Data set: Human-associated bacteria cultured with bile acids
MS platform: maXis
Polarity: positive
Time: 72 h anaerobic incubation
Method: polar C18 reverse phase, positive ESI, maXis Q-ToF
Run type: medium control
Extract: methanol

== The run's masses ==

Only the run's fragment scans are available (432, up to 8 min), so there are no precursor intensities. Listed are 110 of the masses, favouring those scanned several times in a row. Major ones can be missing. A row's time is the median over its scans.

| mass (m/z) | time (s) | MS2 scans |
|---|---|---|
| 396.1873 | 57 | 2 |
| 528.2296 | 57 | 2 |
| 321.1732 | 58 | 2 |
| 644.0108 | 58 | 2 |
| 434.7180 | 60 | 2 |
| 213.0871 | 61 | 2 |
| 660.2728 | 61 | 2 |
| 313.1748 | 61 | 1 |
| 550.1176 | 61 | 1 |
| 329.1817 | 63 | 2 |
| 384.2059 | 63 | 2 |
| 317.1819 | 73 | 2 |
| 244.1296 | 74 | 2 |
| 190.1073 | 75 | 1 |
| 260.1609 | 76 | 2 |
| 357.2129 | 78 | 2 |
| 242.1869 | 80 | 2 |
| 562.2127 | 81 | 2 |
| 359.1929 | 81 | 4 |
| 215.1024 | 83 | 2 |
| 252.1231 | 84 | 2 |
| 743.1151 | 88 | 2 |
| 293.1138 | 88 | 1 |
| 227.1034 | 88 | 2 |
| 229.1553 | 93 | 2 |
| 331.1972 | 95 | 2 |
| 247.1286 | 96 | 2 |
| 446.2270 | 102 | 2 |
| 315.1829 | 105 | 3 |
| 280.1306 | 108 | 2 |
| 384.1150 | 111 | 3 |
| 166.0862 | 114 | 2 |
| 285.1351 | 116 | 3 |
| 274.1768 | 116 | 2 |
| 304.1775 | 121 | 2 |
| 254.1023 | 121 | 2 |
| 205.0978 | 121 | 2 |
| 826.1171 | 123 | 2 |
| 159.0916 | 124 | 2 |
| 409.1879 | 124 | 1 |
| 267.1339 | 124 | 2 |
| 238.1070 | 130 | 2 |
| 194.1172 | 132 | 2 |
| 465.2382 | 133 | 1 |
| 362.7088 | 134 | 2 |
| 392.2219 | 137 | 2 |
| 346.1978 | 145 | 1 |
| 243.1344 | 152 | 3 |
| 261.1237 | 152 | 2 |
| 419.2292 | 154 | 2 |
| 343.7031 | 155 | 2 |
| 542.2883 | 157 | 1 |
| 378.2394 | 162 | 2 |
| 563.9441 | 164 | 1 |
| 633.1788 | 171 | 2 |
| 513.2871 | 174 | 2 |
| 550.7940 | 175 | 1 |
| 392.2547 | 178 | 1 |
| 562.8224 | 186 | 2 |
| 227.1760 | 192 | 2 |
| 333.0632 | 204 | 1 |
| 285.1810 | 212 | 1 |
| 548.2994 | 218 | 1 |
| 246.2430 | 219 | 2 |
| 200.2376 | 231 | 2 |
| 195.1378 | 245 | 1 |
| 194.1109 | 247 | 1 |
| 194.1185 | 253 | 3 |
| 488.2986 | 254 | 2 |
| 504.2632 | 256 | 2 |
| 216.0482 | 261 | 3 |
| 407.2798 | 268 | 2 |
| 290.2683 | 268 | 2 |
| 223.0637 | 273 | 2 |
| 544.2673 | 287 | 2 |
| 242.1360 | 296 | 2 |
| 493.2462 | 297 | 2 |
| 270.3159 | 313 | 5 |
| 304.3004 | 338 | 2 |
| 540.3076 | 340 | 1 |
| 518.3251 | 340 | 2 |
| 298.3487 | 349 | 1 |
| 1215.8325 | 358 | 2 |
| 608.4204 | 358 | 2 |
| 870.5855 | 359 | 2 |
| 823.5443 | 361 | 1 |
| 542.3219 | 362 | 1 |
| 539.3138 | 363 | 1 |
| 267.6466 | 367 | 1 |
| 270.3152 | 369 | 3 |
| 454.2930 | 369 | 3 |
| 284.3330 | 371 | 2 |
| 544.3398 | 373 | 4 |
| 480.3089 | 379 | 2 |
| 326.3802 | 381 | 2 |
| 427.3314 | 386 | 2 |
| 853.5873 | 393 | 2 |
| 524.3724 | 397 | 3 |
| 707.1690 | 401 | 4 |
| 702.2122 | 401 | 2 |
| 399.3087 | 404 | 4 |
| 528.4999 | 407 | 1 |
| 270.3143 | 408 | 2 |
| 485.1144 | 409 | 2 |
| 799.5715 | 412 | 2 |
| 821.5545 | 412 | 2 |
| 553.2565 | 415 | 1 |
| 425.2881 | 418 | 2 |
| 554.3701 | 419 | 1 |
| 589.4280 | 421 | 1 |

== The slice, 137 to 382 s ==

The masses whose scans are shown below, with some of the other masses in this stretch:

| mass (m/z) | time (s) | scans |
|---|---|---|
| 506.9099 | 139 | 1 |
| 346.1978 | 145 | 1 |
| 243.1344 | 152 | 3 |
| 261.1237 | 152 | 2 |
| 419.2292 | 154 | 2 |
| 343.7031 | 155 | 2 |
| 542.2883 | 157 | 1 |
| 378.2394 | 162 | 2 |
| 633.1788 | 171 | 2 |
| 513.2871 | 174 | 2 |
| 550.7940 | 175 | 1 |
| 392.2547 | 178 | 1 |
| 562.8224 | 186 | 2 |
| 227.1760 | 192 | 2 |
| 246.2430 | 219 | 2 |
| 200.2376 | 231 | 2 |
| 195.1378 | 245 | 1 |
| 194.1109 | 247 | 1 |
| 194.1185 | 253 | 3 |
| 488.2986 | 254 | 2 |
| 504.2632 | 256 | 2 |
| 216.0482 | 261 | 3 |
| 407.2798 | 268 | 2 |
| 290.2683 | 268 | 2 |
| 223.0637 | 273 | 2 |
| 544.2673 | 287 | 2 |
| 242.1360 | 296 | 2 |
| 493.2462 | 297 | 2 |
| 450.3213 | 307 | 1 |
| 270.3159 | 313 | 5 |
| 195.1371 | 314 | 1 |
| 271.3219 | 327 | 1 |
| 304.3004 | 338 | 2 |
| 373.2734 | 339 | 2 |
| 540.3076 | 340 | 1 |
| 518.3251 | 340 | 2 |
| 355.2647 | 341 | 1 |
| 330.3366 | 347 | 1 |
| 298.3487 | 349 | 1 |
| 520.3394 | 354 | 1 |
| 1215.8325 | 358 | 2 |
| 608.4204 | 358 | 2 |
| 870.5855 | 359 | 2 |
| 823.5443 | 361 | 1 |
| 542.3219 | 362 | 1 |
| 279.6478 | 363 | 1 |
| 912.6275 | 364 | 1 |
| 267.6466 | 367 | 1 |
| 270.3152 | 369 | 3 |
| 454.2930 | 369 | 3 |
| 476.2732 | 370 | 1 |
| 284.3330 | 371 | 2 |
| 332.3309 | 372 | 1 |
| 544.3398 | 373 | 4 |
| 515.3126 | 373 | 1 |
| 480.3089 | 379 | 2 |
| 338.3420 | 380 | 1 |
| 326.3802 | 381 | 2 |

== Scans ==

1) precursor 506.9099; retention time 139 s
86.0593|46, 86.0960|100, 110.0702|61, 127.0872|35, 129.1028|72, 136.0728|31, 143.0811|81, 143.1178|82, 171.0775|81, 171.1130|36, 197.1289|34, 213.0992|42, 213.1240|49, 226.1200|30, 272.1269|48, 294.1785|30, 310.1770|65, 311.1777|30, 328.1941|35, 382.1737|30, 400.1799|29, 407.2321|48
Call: Low-mass fragments fit 143.0811 C6H11N2O2+, 129.1028 C6H13N2O+, 110.0702 C5H8N3+, 86.0960 C5H12N+, 86.0593 C4H8NO+.

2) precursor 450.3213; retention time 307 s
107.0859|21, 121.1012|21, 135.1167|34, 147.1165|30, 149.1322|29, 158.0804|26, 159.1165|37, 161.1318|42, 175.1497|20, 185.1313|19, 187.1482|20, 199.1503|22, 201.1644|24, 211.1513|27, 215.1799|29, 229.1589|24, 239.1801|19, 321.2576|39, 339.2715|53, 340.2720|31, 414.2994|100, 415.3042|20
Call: Neutral losses: 2 H2O to 414.2994. Assigned ions: 414.2994 C26H40NO3+, 321.2576 C24H33+, 161.1318 C12H17+, 159.1165 C12H15+, 147.1165 C11H15+, 135.1167 C10H15+. [M+H]+ of C26H43NO5, probably Glycoursodeoxycholic acid, CC(CCC(=O)NCC(=O)O)C1CCC2C3C(O)CC4CC(O)CCC4(C)C3CCC12C.
Structure candidates for C26H43NO5 [M+H]+, most likely first: Glycoursodeoxycholic acid, CC(CCC(=O)NCC(=O)O)C1CCC2C3C(O)CC4CC(O)CCC4(C)C3CCC12C (0.80); glycodeoxycholic acid, CC(CCC(=O)NCC(=O)O)C1CCC2C3CCC4CC(O)CCC4(C)C3CC(O)C12C (0.03); not listed (0.17)

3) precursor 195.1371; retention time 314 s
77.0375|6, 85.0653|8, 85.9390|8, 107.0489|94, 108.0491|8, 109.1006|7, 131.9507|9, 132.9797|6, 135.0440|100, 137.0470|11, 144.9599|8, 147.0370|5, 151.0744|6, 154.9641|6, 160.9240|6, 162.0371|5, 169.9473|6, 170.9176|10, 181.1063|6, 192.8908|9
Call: Low-mass fragments fit 109.1006 C8H13+, 85.0653 C5H9O+.

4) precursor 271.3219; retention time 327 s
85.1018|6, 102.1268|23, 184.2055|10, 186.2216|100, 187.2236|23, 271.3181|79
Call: Unassigned.

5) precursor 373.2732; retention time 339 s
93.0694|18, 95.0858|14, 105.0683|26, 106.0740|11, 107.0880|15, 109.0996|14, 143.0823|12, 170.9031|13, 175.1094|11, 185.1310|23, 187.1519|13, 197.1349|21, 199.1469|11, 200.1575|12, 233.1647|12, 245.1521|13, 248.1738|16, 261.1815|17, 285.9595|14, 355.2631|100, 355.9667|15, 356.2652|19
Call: Neutral losses: H2O to 355.2631. Ion formula C24H37O3+; adduct and structure open. Much of the strong signal is not assigned to this ion.

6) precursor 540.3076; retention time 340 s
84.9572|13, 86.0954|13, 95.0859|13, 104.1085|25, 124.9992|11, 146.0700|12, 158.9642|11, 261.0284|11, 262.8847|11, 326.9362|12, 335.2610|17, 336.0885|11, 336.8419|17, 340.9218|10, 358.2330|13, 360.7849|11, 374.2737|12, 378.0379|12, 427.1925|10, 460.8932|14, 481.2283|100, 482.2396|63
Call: Tentative composition C26H48NNaO7P+.

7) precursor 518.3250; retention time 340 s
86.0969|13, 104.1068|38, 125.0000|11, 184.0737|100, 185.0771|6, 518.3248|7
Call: Lipid: LPC 18:3 (C26H48NO7P, [M+H]+). Double-bond position and branching are not determined.

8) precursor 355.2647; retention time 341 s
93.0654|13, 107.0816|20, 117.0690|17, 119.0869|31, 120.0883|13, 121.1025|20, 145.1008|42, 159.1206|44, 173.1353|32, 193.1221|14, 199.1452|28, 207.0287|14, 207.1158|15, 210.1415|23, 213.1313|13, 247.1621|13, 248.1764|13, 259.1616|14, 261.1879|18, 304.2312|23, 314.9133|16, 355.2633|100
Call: Ion formula C24H35O2+; adduct and structure open. A better scan would help confirm this. Much of the strong signal is not assigned to this ion.

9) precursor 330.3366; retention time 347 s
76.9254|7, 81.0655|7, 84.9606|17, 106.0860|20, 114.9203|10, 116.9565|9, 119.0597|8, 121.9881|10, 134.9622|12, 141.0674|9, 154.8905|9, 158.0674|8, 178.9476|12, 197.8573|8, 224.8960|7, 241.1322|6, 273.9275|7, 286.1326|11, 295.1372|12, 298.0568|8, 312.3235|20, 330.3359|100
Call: Tentative composition C20H44NO2+.

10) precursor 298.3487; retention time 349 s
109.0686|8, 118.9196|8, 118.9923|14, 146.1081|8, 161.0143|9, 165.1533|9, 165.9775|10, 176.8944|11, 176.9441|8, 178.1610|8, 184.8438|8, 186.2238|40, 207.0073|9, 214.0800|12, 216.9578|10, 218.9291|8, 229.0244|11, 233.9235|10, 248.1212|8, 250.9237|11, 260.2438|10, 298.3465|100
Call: Tentative composition C20H44N+. A better scan would help confirm this. Much of the strong signal is not assigned to this ion.

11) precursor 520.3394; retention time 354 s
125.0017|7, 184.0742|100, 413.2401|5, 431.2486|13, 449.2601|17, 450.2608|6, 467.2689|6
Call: Ion formula C26H51NO7P+; adduct and structure open. A better scan would help confirm this.

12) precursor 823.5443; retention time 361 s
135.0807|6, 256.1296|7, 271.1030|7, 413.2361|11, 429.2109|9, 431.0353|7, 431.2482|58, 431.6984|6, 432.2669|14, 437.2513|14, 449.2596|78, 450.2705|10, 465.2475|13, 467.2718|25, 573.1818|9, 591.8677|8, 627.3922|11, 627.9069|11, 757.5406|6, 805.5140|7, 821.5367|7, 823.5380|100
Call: Low-mass fragments fit 135.0807 C9H11O+.

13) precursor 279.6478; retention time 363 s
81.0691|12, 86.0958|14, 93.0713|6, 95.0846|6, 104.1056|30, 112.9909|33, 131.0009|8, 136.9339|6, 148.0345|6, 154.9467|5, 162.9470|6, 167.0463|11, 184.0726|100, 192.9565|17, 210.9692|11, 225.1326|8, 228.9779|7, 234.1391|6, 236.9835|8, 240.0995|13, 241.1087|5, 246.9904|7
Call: Not annotated.

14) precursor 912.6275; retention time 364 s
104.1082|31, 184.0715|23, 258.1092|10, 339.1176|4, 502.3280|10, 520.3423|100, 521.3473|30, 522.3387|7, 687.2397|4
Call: Tentative composition C50H91NO11P+. A better scan would help confirm this.

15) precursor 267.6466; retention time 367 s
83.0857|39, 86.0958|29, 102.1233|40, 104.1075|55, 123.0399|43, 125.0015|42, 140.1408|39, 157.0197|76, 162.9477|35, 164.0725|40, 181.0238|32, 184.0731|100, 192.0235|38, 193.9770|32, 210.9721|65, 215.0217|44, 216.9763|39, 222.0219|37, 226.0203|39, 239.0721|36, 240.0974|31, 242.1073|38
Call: No annotation.

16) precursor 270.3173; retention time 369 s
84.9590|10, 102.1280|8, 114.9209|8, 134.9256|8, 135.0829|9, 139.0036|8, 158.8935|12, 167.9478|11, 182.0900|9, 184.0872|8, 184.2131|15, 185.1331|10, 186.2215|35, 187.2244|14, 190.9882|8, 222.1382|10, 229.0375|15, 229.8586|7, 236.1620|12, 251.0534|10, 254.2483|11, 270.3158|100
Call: Tentative composition C18H40N+. A better scan would help confirm this.

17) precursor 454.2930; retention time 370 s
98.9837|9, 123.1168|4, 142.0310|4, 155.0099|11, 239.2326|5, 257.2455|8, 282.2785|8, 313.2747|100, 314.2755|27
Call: [M+H]+ of LPE 16:0, C21H44NO7P (rule-based lipid annotation).

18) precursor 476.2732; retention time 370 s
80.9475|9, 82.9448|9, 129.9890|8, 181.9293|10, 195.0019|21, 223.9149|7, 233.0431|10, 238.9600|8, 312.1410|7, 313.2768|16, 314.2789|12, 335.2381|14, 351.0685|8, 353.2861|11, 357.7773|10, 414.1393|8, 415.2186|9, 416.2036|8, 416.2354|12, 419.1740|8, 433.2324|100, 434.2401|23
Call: Comes out with scan 17, and together they fit one molecule, C21H44NO7P, as [M+H]+ there and [M+Na]+ here. A weak lead: LPE 16:0, C21H44NO7P, [M+Na]+.

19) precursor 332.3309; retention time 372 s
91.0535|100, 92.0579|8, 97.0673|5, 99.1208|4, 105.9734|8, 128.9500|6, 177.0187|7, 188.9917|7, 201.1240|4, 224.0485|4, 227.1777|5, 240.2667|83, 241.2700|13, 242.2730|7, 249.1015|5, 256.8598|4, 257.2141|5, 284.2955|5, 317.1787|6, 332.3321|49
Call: Tentatively Benzyl-dimethyl-tetradecylammonium, CCCCCCCCCCCCCC[N+](C)(C)Cc1ccccc1 or a related isomer (C23H42N, [M]+). A better scan would help confirm this.

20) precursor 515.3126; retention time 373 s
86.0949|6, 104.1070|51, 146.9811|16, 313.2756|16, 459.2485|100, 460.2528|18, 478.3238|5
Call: Neutral losses: C4H8 to 459.2485. Low-mass fragments fit 104.1070 C5H14NO+.

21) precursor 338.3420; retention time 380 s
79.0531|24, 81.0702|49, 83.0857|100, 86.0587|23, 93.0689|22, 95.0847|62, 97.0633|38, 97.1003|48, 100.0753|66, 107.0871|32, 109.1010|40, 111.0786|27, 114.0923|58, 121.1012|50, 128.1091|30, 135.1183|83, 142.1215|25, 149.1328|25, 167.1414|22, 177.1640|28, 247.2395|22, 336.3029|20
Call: Fragments: 121.1012 C9H13+, 100.0753 C5H10NO+, 97.1003 C7H13+, 95.0847 C7H11+, 83.0857 C6H11+, 81.0702 C6H9+. Ion C22H44NO+, likely [M+H]+ of C22H43NO; structure open. Class: Fatty Acyls.

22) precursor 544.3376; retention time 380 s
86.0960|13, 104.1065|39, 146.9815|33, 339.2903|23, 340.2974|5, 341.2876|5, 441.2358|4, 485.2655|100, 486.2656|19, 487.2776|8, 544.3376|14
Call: Ion C26H52NNaO7P+, likely [M+Na]+ of C26H52NO7P; structure open.

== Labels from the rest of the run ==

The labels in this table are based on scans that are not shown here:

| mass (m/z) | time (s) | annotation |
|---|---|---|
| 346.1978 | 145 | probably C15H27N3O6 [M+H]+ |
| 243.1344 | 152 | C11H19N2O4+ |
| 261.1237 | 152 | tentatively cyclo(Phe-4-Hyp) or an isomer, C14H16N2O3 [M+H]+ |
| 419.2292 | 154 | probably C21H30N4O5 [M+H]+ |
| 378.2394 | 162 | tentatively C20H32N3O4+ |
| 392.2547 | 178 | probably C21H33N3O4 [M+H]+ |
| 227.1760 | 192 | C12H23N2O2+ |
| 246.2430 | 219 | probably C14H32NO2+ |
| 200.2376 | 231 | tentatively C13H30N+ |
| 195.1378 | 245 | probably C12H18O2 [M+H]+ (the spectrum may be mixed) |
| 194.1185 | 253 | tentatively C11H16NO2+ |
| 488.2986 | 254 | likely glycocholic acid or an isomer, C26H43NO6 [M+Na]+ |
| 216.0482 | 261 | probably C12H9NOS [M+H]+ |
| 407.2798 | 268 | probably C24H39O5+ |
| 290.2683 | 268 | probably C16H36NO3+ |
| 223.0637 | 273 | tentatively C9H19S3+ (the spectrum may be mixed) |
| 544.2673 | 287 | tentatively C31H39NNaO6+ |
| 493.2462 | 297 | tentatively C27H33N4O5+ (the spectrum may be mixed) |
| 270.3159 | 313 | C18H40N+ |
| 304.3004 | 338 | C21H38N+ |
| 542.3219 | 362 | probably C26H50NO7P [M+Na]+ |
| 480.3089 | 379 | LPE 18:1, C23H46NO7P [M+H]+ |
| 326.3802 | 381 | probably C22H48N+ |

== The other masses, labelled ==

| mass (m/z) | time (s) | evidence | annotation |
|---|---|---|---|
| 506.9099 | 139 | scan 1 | unknown |
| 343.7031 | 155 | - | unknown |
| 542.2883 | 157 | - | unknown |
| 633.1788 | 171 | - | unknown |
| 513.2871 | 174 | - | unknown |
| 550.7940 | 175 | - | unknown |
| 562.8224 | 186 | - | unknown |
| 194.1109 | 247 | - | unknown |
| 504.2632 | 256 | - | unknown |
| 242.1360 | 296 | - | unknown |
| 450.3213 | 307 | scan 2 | likely Glycoursodeoxycholic acid, C26H43NO5 [M+H]+ |
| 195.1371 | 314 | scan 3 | unknown |
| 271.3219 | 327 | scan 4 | unknown |
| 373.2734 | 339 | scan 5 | probably C24H37O3+ (the spectrum may be mixed) |
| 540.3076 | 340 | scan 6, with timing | probably [M+Na]+ of the molecule that gives 518.3251 (LPC 18:3) |
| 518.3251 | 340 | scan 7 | LPC 18:3, C26H48NO7P [M+H]+ |
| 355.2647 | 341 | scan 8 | probably C24H35O2+ (the spectrum may be mixed) |
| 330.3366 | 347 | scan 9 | tentatively C20H44NO2+ |
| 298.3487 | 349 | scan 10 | tentatively C20H44N+ (the spectrum may be mixed) |
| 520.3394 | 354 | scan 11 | probably C26H51NO7P+ |
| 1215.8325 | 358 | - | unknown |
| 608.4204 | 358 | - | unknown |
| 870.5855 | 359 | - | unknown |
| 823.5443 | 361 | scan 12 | unknown |
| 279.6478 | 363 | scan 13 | unknown |
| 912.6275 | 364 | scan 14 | tentatively C50H91NO11P+ |
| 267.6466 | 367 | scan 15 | unknown |
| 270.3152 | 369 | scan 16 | tentatively C18H40N+ |
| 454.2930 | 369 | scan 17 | LPE 16:0, C21H44NO7P [M+H]+ |
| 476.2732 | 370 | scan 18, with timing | probably [M+Na]+ of the molecule that gives 454.2930 (LPE 16:0) |
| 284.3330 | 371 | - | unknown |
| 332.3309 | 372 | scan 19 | tentatively Benzyl-dimethyl-tetradecylammonium or an isomer, C23H42N [M]+, usually a lab contaminant |
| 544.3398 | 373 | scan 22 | probably C26H52NO7P [M+Na]+ |
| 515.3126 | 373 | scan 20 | unknown |
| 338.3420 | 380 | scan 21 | probably C22H43NO [M+H]+ |

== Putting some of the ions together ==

- At 340 s, 2 masses probably come from one molecule, LPC 18:3 (C26H48NO7P): 518.3251 [M+H]+ and 540.3076 [M+Na]+.
- At 369 s, 2 masses probably come from one molecule, LPE 16:0 (C21H44NO7P): 454.2930 [M+H]+ and 476.2732 [M+Na]+.